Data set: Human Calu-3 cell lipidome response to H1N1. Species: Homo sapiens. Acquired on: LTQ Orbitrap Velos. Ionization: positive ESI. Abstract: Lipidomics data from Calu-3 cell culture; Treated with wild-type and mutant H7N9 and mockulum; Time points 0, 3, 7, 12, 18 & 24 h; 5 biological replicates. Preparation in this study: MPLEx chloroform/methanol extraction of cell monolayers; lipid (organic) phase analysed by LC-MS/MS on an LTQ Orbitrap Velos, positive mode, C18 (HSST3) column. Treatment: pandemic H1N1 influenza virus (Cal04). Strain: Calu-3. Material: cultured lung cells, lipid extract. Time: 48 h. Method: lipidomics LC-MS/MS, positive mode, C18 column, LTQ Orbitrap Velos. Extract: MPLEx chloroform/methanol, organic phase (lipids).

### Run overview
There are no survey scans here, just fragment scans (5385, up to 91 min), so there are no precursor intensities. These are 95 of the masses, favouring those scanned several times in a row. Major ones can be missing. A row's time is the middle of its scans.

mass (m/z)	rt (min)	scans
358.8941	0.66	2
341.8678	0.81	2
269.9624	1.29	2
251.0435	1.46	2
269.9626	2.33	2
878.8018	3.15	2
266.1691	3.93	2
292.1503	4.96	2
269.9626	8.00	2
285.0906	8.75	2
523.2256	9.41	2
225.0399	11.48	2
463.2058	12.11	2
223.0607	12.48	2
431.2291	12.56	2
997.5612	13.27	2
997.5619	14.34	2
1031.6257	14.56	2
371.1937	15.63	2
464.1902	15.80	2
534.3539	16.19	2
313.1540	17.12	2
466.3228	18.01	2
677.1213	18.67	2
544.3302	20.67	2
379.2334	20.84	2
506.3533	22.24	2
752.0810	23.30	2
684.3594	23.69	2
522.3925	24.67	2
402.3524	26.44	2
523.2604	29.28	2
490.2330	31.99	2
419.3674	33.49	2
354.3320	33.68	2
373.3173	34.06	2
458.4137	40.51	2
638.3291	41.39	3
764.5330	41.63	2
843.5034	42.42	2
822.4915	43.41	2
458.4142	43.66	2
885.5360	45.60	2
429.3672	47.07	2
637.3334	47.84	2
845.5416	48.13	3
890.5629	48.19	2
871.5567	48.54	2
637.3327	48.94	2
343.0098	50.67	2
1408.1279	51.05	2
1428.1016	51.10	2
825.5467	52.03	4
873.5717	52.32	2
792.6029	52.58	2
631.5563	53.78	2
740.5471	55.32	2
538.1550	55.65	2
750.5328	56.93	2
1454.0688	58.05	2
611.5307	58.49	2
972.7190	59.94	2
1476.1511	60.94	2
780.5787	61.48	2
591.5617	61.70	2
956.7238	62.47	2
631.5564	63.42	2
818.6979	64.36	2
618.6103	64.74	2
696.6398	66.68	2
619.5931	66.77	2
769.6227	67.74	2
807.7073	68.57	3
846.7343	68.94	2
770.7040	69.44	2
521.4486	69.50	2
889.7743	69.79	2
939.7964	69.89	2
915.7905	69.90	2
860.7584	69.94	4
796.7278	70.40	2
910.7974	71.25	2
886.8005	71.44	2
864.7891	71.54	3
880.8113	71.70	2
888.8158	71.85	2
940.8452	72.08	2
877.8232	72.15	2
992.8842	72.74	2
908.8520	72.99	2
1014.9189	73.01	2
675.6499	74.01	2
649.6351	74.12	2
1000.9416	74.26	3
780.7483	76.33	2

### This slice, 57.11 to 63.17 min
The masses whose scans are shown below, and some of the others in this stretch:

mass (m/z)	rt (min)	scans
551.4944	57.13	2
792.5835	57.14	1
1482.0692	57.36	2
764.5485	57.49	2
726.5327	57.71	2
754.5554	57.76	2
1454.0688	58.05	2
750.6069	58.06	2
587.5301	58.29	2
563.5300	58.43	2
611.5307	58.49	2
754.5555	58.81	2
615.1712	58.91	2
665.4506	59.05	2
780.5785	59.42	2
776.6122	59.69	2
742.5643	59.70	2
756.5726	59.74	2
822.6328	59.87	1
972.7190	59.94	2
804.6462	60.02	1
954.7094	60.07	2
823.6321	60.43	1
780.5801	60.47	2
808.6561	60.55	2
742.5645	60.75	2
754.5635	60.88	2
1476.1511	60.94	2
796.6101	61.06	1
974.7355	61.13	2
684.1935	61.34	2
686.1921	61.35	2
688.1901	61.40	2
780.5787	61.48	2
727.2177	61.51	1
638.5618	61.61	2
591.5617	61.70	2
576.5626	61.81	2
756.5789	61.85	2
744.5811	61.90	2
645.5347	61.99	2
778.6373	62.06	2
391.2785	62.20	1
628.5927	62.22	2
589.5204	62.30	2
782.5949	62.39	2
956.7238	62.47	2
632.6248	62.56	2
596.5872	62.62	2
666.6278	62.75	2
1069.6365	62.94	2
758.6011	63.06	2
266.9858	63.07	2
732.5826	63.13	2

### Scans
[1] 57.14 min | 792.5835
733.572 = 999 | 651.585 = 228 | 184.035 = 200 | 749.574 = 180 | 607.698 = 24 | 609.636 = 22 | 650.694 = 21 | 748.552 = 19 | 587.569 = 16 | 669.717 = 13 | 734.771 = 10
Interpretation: Tentative composition C44H84NNaO7P+. This ion alone may not settle the call.

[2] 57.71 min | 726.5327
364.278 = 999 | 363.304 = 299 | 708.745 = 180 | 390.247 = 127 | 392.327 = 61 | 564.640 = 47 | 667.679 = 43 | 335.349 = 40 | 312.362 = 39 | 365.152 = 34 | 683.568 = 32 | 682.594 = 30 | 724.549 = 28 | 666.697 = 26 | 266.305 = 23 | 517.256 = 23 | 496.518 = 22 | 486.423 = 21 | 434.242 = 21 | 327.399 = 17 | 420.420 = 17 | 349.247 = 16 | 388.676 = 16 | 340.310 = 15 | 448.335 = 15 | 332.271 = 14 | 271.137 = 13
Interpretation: Ranked ion formulas (unconfirmed): C44H72NO7+ 0.24.

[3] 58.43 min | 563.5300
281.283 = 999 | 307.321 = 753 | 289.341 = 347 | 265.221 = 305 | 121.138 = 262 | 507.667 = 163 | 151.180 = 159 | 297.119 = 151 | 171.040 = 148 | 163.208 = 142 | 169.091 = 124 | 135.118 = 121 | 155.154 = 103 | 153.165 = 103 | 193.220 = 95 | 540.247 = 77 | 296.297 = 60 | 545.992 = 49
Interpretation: Fragments with one fitting formula: 171.040 C6H7N2O4+, 155.154 C9H19N2+.

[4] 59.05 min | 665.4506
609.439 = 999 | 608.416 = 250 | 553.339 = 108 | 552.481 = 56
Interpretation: Tentative composition C42H64O4P+. The selected precursor is its M+2 isotope peak.

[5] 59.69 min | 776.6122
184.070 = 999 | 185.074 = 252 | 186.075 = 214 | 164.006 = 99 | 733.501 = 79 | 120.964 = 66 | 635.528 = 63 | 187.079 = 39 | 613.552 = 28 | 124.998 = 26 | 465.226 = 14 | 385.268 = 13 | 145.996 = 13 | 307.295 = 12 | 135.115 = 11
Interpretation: Tentative composition C43H87NO8P+. A better scan would help confirm this.

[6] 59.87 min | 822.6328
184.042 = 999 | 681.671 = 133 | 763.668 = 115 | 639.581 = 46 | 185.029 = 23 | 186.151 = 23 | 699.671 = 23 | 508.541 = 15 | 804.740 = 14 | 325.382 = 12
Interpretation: Tentative composition C48H89NO7P+. A better scan would help confirm this.

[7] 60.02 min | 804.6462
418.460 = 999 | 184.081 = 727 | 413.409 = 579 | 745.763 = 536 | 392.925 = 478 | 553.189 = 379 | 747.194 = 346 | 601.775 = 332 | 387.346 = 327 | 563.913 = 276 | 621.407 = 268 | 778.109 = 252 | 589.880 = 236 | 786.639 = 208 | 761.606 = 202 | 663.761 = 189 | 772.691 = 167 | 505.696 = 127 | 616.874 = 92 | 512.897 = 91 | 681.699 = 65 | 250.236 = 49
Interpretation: Tentative composition C45H91NO8P+. A better scan would help confirm this. Some main peaks are unassigned, so the spectrum may be mixed.

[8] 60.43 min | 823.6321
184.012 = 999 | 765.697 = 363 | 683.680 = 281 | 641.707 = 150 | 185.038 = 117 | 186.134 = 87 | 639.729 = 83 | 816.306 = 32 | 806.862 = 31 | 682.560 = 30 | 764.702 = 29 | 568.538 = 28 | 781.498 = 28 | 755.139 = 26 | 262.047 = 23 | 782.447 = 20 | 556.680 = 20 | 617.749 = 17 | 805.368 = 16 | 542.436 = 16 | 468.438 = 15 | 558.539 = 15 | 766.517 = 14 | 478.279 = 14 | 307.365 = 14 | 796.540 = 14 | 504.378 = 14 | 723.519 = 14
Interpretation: Tentative composition C47H88N2O7P+. This ion alone may not settle the call.

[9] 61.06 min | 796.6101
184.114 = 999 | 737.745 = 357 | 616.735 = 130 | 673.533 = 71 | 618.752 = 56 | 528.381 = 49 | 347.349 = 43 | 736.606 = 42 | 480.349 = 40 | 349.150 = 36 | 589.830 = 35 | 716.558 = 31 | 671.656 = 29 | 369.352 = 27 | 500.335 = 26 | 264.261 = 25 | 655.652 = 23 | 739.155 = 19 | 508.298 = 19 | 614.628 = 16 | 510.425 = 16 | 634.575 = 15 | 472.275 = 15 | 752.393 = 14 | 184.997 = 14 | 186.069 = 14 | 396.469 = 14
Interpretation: Tentative composition C44H86NNaO7P+. The selected precursor is its M+2 isotope peak.

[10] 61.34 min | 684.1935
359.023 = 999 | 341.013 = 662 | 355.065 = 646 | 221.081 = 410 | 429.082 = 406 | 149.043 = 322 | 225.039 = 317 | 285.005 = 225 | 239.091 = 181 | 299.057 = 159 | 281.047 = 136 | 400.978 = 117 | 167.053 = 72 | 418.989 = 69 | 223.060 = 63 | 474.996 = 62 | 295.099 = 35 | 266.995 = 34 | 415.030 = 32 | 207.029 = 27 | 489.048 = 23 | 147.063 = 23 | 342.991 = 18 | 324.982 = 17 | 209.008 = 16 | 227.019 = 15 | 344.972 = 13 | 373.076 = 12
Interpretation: Reads as siloxane background ion.

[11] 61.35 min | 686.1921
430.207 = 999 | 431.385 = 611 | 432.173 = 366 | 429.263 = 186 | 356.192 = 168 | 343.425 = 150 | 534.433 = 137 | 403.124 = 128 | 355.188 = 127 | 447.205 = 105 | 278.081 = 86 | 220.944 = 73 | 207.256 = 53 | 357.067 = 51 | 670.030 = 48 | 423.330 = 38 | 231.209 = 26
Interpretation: Tentative composition C29H36NO18+. A better scan would help confirm this.

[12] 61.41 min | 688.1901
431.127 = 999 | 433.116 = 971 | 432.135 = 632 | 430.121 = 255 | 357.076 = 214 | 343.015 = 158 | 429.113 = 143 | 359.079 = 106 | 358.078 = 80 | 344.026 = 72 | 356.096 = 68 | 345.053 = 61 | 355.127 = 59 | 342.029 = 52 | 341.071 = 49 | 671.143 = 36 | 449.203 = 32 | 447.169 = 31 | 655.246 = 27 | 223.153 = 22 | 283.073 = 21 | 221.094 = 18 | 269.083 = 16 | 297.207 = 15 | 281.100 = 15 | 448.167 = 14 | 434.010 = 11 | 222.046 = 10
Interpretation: Ranked ion formulas (unconfirmed): C32H34NO16+ 0.24.

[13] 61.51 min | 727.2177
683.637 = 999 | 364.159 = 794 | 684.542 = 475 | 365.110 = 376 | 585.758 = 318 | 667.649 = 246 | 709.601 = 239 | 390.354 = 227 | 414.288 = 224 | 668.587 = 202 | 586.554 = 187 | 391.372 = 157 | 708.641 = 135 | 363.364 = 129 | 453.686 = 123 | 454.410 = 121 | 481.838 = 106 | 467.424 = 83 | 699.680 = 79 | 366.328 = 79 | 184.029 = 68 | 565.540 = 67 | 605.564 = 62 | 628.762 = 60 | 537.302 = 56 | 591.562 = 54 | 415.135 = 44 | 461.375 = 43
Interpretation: Tentative composition C31H39N2O18+. This ion alone may not settle the call. Some main peaks are unassigned, so the spectrum may be mixed.

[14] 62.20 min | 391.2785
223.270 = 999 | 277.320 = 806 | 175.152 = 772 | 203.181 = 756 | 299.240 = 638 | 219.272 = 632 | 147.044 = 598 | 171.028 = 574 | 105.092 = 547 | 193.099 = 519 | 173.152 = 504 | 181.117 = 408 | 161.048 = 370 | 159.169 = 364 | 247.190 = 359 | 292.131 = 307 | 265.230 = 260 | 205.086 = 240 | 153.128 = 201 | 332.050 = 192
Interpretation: Fragments with one fitting formula: 153.128 C10H17O+, 105.092 C5H13O2+.

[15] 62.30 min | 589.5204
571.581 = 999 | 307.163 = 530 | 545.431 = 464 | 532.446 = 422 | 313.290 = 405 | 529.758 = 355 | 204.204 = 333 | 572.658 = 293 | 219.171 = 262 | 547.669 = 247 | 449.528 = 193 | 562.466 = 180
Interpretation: Tentative composition C38H69O4+. A better scan would help confirm this.

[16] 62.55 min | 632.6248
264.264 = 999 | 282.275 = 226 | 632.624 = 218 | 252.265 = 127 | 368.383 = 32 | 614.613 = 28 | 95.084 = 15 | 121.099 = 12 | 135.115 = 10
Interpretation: Tentative composition C42H80NO2+. The selected precursor is its M+2 isotope peak.

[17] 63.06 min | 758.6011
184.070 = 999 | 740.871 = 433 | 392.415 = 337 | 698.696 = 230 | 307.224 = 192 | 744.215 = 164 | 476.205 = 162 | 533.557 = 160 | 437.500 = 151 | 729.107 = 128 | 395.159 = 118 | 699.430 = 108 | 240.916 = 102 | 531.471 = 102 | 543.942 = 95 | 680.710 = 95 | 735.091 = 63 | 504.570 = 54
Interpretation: Tentative composition C43H85NO7P+. A better scan would help confirm this.

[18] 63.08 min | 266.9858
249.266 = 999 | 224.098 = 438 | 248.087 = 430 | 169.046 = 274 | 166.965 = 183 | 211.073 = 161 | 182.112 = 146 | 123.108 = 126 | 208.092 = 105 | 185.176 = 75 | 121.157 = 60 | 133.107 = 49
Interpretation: Reads as inorganic or metal-containing ion. A better scan would help confirm this.

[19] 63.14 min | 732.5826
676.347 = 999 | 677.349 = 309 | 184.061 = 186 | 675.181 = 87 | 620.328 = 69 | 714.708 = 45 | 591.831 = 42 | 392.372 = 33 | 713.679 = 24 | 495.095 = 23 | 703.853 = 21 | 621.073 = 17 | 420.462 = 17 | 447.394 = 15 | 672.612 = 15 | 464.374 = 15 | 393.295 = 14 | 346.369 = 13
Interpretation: Tentative composition C41H81NO7P+. The selected precursor is its M+2 isotope peak.

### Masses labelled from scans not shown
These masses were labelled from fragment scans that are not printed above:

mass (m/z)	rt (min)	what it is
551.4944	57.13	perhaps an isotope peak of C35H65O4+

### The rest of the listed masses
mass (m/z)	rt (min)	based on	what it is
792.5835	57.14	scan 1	tentatively C44H84NNaO7P+
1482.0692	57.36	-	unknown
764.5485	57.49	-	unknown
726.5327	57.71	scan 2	unknown
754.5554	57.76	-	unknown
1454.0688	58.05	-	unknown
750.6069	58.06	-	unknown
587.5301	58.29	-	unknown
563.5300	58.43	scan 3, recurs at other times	unknown (perhaps background, or a peak's tail)
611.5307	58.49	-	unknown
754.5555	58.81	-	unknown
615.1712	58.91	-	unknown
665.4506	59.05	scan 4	perhaps an isotope peak of C42H64O4P+
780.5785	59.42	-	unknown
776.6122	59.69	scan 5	tentatively C43H87NO8P+
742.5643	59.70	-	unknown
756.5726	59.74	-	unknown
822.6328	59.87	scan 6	tentatively C48H89NO7P+
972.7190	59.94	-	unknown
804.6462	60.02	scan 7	tentatively C45H91NO8P+ (the spectrum may be mixed)
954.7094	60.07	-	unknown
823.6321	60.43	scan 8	tentatively C47H88N2O7P+
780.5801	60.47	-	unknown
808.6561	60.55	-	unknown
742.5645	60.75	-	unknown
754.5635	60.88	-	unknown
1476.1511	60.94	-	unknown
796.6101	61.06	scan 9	perhaps an isotope peak of C44H86NNaO7P+
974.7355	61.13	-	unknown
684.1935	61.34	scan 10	probably a siloxane background ion
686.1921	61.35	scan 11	tentatively C29H36NO18+
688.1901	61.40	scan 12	unknown
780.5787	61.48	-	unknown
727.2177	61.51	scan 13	tentatively C31H39N2O18+ (the spectrum may be mixed)
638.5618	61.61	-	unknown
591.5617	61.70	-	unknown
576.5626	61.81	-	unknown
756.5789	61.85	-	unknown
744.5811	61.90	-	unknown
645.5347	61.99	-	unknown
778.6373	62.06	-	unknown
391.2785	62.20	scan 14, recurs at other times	unknown (perhaps background, or a peak's tail)
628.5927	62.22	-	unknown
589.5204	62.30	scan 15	tentatively C38H69O4+
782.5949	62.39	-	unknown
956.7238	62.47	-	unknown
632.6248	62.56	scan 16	perhaps an isotope peak of C42H80NO2+
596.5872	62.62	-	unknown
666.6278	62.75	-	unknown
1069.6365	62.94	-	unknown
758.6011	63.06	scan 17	tentatively C43H85NO7P+
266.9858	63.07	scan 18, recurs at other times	probably an inorganic or metal-containing ion (perhaps background, or a peak's tail)
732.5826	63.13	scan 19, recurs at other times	perhaps an isotope peak of C41H81NO7P+ (perhaps background, or a peak's tail)